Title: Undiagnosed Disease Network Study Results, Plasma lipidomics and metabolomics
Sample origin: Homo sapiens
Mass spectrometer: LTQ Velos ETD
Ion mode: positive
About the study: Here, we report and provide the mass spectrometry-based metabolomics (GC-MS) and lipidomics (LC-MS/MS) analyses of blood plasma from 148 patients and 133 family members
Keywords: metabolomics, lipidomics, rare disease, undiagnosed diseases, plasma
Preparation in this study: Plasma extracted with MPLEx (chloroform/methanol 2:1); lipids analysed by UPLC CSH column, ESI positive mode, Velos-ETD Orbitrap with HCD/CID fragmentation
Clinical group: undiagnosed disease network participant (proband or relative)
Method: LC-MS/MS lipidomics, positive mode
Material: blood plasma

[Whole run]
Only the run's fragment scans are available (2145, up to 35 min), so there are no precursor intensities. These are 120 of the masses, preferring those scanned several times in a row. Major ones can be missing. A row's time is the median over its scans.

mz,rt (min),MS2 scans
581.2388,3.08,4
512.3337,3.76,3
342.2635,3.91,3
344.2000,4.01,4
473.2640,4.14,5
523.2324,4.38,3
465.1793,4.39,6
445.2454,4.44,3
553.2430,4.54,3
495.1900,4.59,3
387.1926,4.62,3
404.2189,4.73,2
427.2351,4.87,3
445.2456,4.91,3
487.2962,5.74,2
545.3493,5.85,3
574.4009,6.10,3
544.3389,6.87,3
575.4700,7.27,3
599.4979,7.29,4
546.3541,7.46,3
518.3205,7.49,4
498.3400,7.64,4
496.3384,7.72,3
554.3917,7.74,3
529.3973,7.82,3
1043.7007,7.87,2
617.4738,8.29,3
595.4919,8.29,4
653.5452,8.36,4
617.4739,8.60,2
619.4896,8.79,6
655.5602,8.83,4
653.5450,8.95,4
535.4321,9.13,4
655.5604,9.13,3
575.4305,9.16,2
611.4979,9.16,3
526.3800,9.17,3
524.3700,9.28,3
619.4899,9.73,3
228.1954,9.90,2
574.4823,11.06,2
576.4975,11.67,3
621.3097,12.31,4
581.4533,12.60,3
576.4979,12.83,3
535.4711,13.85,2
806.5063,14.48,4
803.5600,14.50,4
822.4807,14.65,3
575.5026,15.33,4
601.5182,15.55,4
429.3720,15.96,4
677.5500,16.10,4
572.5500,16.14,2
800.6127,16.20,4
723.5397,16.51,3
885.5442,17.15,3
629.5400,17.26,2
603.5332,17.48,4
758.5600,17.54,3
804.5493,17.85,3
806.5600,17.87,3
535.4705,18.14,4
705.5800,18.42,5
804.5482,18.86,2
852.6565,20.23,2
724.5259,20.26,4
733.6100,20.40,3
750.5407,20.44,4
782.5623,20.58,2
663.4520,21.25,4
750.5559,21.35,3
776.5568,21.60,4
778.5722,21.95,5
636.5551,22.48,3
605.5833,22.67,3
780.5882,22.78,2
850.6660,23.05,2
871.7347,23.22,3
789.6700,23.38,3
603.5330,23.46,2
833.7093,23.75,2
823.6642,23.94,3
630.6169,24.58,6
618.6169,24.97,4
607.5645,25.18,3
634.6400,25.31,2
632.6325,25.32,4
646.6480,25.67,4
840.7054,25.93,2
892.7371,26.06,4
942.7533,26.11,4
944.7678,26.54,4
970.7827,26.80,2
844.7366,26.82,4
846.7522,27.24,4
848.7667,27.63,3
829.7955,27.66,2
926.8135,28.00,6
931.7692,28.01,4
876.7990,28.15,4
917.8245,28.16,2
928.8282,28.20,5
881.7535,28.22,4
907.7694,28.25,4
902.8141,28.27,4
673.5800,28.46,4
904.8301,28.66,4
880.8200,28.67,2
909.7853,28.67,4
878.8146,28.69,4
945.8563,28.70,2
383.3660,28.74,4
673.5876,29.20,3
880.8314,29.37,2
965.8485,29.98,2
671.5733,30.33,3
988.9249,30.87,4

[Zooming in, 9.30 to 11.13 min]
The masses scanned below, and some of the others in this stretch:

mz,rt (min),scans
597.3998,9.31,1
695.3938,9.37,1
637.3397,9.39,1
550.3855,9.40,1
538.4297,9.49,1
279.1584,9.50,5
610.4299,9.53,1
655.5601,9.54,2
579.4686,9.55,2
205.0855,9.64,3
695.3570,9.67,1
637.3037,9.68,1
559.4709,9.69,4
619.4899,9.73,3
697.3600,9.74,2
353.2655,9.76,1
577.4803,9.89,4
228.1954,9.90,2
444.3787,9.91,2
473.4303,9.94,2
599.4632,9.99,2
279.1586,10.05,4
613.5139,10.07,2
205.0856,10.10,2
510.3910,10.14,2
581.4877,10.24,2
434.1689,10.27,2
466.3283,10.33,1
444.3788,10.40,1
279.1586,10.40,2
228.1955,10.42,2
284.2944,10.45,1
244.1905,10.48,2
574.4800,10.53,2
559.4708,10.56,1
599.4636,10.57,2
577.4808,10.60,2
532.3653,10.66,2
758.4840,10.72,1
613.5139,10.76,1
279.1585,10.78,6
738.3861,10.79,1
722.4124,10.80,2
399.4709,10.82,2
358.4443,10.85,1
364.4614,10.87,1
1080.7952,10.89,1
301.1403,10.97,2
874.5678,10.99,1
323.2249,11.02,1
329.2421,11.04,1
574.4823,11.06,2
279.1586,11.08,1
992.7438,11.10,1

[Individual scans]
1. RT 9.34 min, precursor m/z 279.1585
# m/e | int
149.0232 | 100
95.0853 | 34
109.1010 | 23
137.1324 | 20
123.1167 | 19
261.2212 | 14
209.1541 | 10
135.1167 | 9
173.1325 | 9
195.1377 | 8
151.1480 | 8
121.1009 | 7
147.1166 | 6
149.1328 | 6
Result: Likely formula C16H22O4 ([M+H]+, ion C16H23O4+).
Annotated peaks:
  209.1541 C13H21O2+
  195.1377 C12H19O2+
  173.1325 C13H17+
  151.1480 C11H19+
  149.1328 C11H17+
  149.0232 C8H5O3+
  147.1166 C11H15+
  137.1324 C10H17+
  135.1167 C10H15+
  123.1167 C9H15+
  121.1009 C9H13+
  109.1010 C8H13+
  95.0853 C7H11+

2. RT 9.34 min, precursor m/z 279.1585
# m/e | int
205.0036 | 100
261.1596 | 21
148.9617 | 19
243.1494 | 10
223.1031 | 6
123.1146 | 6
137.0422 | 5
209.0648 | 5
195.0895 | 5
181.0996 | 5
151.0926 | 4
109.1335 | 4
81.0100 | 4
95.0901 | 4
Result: Ion formula C16H23O4+; adduct and structure open. This scan alone may not settle the call. Some main peaks are unassigned, so the spectrum may be mixed.

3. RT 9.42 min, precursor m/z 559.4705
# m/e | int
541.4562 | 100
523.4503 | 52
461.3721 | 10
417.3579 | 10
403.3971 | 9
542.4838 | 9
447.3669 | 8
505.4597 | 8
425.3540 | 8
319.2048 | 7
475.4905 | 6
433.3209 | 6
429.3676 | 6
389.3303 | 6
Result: Tentative composition C36H63O4+.

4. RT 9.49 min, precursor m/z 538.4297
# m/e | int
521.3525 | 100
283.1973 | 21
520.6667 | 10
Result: Ion formula C28H60NO8+; adduct and structure open. This scan alone may not settle the call. Some main peaks are unassigned, so the spectrum may be mixed.

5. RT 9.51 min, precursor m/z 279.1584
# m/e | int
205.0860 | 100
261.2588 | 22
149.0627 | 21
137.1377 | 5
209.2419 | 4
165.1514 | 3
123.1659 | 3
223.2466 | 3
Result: Likely formula C16H22O4 ([M+H]+, ion C16H23O4+). This scan alone may not settle the call.
Annotated peaks:
  205.0860 C12H13O3+

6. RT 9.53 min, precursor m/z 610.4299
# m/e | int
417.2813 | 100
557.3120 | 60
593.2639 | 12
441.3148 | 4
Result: Tentative composition C34H60NO8+. This scan alone may not settle the call.

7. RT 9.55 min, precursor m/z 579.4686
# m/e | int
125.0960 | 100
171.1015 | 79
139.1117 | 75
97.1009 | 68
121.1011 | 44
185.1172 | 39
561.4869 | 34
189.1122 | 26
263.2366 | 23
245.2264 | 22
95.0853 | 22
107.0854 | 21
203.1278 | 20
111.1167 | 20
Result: Low-mass fragments fit 171.1015 C9H15O3+, 139.1117 C9H15O+, 125.0960 C8H13O+, 121.1011 C9H13+, 111.1167 C8H15+, 107.0854 C8H11+, 97.1009 C7H13+, 95.0853 C7H11+. No confident formula. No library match.

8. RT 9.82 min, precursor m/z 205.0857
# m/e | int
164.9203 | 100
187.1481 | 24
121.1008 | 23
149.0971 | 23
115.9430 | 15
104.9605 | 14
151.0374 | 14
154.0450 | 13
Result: Tentative composition C12H13O3+. This scan alone may not settle the call.

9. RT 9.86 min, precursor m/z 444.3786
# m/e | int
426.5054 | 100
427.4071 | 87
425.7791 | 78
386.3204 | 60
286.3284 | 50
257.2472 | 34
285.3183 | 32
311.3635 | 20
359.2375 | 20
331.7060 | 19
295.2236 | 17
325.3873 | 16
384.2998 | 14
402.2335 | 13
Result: Tentative composition C24H50N3O4+. This scan alone may not settle the call. Some main peaks are unassigned, so the spectrum may be mixed.

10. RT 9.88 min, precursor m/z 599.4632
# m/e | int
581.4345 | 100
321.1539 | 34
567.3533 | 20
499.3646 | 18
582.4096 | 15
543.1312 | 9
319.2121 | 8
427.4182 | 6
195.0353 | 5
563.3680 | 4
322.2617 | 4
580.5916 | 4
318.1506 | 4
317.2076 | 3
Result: Tentative composition C36H64NaO5+. This ion alone may not settle the call.

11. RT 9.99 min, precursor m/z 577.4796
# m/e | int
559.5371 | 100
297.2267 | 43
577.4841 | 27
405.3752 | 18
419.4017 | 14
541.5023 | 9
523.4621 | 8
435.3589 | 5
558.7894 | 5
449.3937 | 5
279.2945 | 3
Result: Ion formula C36H65O5+; adduct and structure open. This scan alone may not settle the call. Some main peaks are unassigned, so the spectrum may be mixed.

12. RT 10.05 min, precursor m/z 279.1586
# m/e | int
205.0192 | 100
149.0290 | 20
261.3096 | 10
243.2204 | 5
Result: Ion formula C16H23O4+; adduct and structure open. This scan alone may not settle the call. Some main peaks are unassigned, so the spectrum may be mixed.

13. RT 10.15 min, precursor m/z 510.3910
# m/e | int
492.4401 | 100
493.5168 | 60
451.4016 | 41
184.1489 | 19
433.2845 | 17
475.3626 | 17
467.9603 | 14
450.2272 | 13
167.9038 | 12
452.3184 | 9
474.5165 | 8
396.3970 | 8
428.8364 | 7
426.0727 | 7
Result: Tentative composition C26H57NO6P+. This scan alone may not settle the call. Some main peaks are unassigned, so the spectrum may be mixed.

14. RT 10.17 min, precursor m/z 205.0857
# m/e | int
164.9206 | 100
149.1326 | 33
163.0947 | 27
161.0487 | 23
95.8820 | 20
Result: Tentative composition C12H13O3+. This scan alone may not settle the call.

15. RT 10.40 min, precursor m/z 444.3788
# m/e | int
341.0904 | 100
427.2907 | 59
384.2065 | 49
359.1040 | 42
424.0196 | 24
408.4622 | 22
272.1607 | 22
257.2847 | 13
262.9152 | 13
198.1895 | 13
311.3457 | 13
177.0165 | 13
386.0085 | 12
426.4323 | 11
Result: Reads as siloxane background ion. This scan alone may not settle the call.

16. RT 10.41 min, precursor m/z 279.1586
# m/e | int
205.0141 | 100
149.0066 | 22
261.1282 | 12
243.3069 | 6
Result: Ion formula C16H23O4+; adduct and structure open. This scan alone may not settle the call. Some main peaks are unassigned, so the spectrum may be mixed.

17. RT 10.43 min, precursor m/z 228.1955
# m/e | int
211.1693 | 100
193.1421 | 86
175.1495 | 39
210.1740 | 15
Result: Tentative composition C13H26NO2+. This scan alone may not settle the call.

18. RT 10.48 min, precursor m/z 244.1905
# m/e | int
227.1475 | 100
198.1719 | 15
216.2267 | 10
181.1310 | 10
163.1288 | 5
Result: Tentative composition C13H26NO3+. Some main peaks are unassigned, so the spectrum may be mixed.

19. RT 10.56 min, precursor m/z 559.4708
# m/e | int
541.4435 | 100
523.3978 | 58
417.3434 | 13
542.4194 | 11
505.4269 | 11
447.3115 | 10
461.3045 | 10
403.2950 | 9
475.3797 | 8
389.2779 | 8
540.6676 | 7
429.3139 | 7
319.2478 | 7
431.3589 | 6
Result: Ion formula C36H63O4+; adduct and structure open. This scan alone may not settle the call. Some main peaks are unassigned, so the spectrum may be mixed.

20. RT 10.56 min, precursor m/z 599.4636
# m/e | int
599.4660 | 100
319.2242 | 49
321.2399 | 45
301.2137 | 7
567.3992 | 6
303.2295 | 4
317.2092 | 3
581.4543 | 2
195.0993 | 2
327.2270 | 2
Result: Likely formula C36H64O5 ([M+Na]+, ion C36H64NaO5+).
Annotated peaks:
  599.4660 C36H64NaO5+ (precursor)
  581.4543 C36H62NaO4+
  321.2399 C18H34NaO3+
  319.2242 C18H32NaO3+
  317.2092 C18H30NaO3+
  303.2295 C18H32NaO2+
  301.2137 C18H30NaO2+

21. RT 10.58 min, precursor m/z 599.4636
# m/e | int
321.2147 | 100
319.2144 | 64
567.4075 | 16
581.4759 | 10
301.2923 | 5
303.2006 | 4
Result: Tentative composition C36H64NaO5+. This scan alone may not settle the call. Some main peaks are unassigned, so the spectrum may be mixed.

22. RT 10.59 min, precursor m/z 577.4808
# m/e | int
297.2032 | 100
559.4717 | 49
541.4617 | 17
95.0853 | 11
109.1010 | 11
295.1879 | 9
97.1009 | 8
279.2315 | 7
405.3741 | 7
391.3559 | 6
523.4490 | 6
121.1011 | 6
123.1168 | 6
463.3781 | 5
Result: Likely formula C36H64O5 ([M+H]+, ion C36H65O5+).

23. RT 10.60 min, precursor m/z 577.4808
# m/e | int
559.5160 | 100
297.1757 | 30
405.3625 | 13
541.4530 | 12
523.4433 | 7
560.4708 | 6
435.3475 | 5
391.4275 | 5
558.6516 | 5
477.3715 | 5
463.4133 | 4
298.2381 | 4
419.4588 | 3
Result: Tentative composition C36H65O5+. This scan alone may not settle the call. Some main peaks are unassigned, so the spectrum may be mixed.

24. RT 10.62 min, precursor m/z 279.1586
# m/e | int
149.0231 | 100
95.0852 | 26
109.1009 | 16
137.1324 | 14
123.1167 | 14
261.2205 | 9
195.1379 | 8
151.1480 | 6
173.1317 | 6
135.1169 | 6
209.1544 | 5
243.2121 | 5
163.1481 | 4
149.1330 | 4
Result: Likely formula C16H22O4 ([M+H]+, ion C16H23O4+).
Annotated peaks:
  195.1379 C12H19O2+
  173.1317 C13H17+
  163.1481 C12H19+
  151.1480 C11H19+
  149.0231 C8H5O3+
  137.1324 C10H17+
  135.1169 C10H15+
  123.1167 C9H15+
  109.1009 C8H13+
  95.0852 C7H11+

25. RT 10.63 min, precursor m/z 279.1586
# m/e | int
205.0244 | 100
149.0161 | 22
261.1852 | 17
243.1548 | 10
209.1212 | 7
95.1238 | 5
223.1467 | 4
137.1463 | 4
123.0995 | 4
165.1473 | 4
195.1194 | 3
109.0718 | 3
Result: Ion formula C16H23O4+; adduct and structure open. This scan alone may not settle the call. Some main peaks are unassigned, so the spectrum may be mixed.

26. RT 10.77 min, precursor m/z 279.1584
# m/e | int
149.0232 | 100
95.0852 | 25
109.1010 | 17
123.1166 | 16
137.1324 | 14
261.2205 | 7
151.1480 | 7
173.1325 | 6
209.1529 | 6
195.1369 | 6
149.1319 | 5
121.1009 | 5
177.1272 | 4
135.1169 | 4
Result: Likely formula C16H22O4 ([M+H]+, ion C16H23O4+).
Annotated peaks:
  209.1529 C13H21O2+
  195.1369 C12H19O2+
  177.1272 C12H17O+
  173.1325 C13H17+
  151.1480 C11H19+
  149.1319 C11H17+
  149.0232 C8H5O3+
  137.1324 C10H17+
  123.1166 C9H15+
  121.1009 C9H13+
  109.1010 C8H13+
  95.0852 C7H11+

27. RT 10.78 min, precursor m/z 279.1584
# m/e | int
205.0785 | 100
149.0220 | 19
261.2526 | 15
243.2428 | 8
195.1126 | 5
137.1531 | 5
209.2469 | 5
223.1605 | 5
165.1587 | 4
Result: Tentative composition C16H23O4+. Some main peaks are unassigned, so the spectrum may be mixed.

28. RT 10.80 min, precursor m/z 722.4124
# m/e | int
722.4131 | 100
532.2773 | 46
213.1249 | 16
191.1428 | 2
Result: Tentatively Antioxidant TH-1790, Cc1cc(C(C)(C)C)c(O)c(C)c1Cn1c(=O)n(Cc2c(C)cc(C(C)(C)C)c(O)c2C)c(=O)n(Cc2c(C)cc(C(C)(C)C)c(O)c2C)c1=O (C42H57N3O6, [M+Na]+).
Annotated peaks:
  722.4131 C42H57N3NaO6+ (precursor)
  532.2773 C29H39N3NaO5+
  213.1249 C13H18NaO+
  191.1428 C13H19O+
Ranked candidates for C42H57N3O6 [M+Na]+:
  Antioxidant TH-1790, Cc1cc(C(C)(C)C)c(O)c(C)c1Cn1c(=O)n(Cc2c(C)cc(C(C)(C)C)c(O)c2C)c(=O)n(Cc2c(C)cc(C(C)(C)C)c(O)c2C)c1=O: 0.57
  CCc1cc(Cn2c(=O)n(Cc3cc(CC)c(O)c(C(C)(C)C)c3)c(=O)n(Cc3cc(CC)c(O)c(C(C)(C)C)c3)c2=O)cc(C(C)(C)C)c1O: 0.04
  CC(C)c1cc(Cn2c(=O)n(Cc3cc(C(C)C)c(O)c(C(C)C)c3)c(=O)n(Cc3cc(C(C)C)c(O)c(C(C)C)c3)c2=O)cc(C(C)C)c1O: 0.04
  not listed: 0.35

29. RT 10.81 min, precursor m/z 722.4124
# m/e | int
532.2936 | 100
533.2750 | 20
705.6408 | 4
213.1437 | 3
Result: Tentatively Antioxidant TH-1790, Cc1cc(C(C)(C)C)c(O)c(C)c1Cn1c(=O)n(Cc2c(C)cc(C(C)(C)C)c(O)c2C)c(=O)n(Cc2c(C)cc(C(C)(C)C)c(O)c2C)c1=O (C42H57N3O6, [M+Na]+). Class: Benzene and substituted derivatives. This scan alone may not settle the call.
Annotated peaks:
  532.2936 C33H39N3NaO2+
Ranked candidates for C42H57N3O6 [M+Na]+:
  Antioxidant TH-1790, Cc1cc(C(C)(C)C)c(O)c(C)c1Cn1c(=O)n(Cc2c(C)cc(C(C)(C)C)c(O)c2C)c(=O)n(Cc2c(C)cc(C(C)(C)C)c(O)c2C)c1=O: 0.53
  CCc1cc(Cn2c(=O)n(Cc3cc(CC)c(O)c(C(C)(C)C)c3)c(=O)n(Cc3cc(CC)c(O)c(C(C)(C)C)c3)c2=O)cc(C(C)(C)C)c1O: 0.03
  CC(C)c1cc(Cn2c(=O)n(Cc3cc(C(C)C)c(O)c(C(C)C)c3)c(=O)n(Cc3cc(C(C)C)c(O)c(C(C)C)c3)c2=O)cc(C(C)C)c1O: 0.03
  not listed: 0.41

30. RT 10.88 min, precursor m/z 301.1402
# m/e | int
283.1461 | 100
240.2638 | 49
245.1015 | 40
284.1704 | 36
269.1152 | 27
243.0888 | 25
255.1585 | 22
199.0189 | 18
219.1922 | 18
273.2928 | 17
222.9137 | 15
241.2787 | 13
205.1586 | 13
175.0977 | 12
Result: Tentative composition C16H22NaO4+. This scan alone may not settle the call. Some main peaks are unassigned, so the spectrum may be mixed.

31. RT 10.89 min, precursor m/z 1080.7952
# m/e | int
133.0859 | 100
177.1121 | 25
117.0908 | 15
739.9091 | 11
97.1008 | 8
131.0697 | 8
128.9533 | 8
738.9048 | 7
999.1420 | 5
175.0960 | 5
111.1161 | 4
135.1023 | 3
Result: Likely formula C54H110O19 ([M+NH4]+, ion C54H114NO19+). Class: Organooxygen compounds.
Annotated peaks:
  177.1121 C8H17O4+
  175.0960 C8H15O4+
  133.0859 C6H13O3+
  131.0697 C6H11O3+
  117.0908 C6H13O2+
  111.1161 C8H15+
  97.1008 C7H13+
Ranked candidates for C54H110O19 [M+NH4]+:
  CCCCCCCCCCCCCCCCCCOCCOCCOCCOCCOCCOCCOCCOCCOCCOCCOCCOCCOCCOCCOCCOCCOCCOCCO: 0.50
  not listed: 0.50

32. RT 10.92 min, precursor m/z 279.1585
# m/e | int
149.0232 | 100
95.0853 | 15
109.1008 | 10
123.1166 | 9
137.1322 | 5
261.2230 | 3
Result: Tentatively Dibutyl phthalate, CCCCOC(=O)c1ccccc1C(=O)OCCCC or a related isomer (C16H22O4, [M+H]+).
Annotated peaks:
  149.0232 C8H5O3+
  137.1322 C10H17+
  123.1166 C9H15+
  109.1008 C8H13+
  95.0853 C7H11+

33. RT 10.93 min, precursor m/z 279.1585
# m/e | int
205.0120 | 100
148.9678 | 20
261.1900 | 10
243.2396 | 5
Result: Ion formula C16H23O4+; adduct and structure open. This scan alone may not settle the call. Some main peaks are unassigned, so the spectrum may be mixed.

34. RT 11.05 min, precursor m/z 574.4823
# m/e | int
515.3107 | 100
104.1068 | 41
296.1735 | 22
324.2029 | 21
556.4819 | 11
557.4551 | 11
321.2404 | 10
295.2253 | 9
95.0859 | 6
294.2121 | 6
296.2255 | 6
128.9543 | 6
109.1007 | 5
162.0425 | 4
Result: Low-mass fragments fit 109.1007 C8H13+, 104.1068 C5H14NO+, 95.0859 C7H11+. No confident formula. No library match.

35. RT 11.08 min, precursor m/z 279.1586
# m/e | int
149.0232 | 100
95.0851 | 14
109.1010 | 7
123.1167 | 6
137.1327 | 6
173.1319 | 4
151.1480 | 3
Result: Tentatively Dibutyl phthalate, CCCCOC(=O)c1ccccc1C(=O)OCCCC or a related isomer (C16H22O4, [M+H]+).
Annotated peaks:
  173.1319 C13H17+
  149.0232 C8H5O3+
  137.1327 C10H17+
  123.1167 C9H15+
  109.1010 C8H13+
  95.0851 C7H11+

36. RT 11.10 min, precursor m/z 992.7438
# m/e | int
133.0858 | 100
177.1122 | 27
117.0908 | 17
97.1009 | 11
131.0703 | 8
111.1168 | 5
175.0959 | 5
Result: Likely formula C50H102O17 ([M+NH4]+, ion C50H106NO17+).
Annotated peaks:
  177.1122 C8H17O4+
  175.0959 C8H15O4+
  133.0858 C6H13O3+
  131.0703 C6H11O3+
  117.0908 C6H13O2+
  111.1168 C8H15+
  97.1009 C7H13+
Ranked candidates for C50H102O17 [M+NH4]+:
  CCCCCCCCCCCCCCCCCCOCCOCCOCCOCCOCCOCCOCCOCCOCCOCCOCCOCCOCCOCCOCCOCCO: 0.50
  CC(C)CCCCCCCCCCCCCCCOCCOCCOCCOCCOCCOCCOCCOCCOCCOCCOCCOCCOCCOCCOCCOCCO: 0.05
  not listed: 0.45

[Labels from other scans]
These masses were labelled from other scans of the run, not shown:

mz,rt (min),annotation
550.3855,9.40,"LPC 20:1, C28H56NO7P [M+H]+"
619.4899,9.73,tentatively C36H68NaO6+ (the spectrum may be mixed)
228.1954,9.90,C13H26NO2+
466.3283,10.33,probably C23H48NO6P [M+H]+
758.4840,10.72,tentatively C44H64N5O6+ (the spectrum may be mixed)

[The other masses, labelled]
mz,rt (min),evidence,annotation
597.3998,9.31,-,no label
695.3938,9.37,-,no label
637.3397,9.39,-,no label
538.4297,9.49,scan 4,probably C28H60NO8+ (the spectrum may be mixed)
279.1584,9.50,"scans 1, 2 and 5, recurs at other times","probably C16H22O4 [M+H]+ (perhaps background, or a peak's tail)"
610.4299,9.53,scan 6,tentatively C34H60NO8+
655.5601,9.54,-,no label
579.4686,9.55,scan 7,no label
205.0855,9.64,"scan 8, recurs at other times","tentatively C12H13O3+ (perhaps background, or a peak's tail)"
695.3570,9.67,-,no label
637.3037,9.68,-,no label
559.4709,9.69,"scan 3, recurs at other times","tentatively C36H63O4+ (perhaps background, or a peak's tail)"
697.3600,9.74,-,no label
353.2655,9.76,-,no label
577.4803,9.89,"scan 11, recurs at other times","probably C36H65O5+ (the spectrum may be mixed) (perhaps background, or a peak's tail)"
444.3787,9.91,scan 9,tentatively C24H50N3O4+ (the spectrum may be mixed)
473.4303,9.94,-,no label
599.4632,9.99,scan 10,tentatively C36H64NaO5+
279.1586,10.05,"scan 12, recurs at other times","probably C16H23O4+ (the spectrum may be mixed) (perhaps background, or a peak's tail)"
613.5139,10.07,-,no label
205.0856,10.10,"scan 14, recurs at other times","tentatively C12H13O3+ (perhaps background, or a peak's tail)"
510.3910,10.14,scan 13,tentatively C26H57NO6P+ (the spectrum may be mixed)
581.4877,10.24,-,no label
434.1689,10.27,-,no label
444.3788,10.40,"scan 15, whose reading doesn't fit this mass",no label
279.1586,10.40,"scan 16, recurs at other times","probably C16H23O4+ (the spectrum may be mixed) (perhaps background, or a peak's tail)"
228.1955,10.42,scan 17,tentatively C13H26NO2+
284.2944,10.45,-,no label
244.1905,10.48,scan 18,tentatively C13H26NO3+ (the spectrum may be mixed)
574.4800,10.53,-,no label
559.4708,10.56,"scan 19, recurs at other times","probably C36H63O4+ (the spectrum may be mixed) (perhaps background, or a peak's tail)"
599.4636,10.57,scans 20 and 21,probably C36H64O5 [M+Na]+
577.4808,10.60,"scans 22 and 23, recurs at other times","probably C36H64O5 [M+H]+ (perhaps background, or a peak's tail)"
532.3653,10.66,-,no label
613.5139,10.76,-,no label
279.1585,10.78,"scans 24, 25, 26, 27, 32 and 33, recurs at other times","tentatively Dibutyl phthalate or an isomer, C16H22O4 [M+H]+, usually a lab contaminant (perhaps background, or a peak's tail)"
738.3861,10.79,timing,"probably [M+K]+ of the molecule that gives 722.4124 (tentatively Antioxidant TH-1790), usually a lab contaminant"
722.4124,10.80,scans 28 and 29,"tentatively Antioxidant TH-1790, C42H57N3O6 [M+Na]+, usually a lab contaminant"
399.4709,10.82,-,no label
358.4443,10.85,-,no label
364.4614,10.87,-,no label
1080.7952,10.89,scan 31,probably C54H110O19 [M+NH4]+
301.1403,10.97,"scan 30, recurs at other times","tentatively C16H22NaO4+ (the spectrum may be mixed) (perhaps background, or a peak's tail)"
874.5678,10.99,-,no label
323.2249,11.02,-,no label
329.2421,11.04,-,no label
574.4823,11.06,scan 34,no label
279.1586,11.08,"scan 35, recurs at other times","tentatively Dibutyl phthalate or an isomer, C16H22O4 [M+H]+, usually a lab contaminant (perhaps background, or a peak's tail)"
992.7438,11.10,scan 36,probably C50H102O17 [M+NH4]+

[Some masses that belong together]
- At 10.80 min, 2 masses probably come from one molecule, tentatively Antioxidant TH-1790 (C42H57N3O6), usually a lab contaminant: 722.4124 [M+Na]+ and 738.3861 [M+K]+.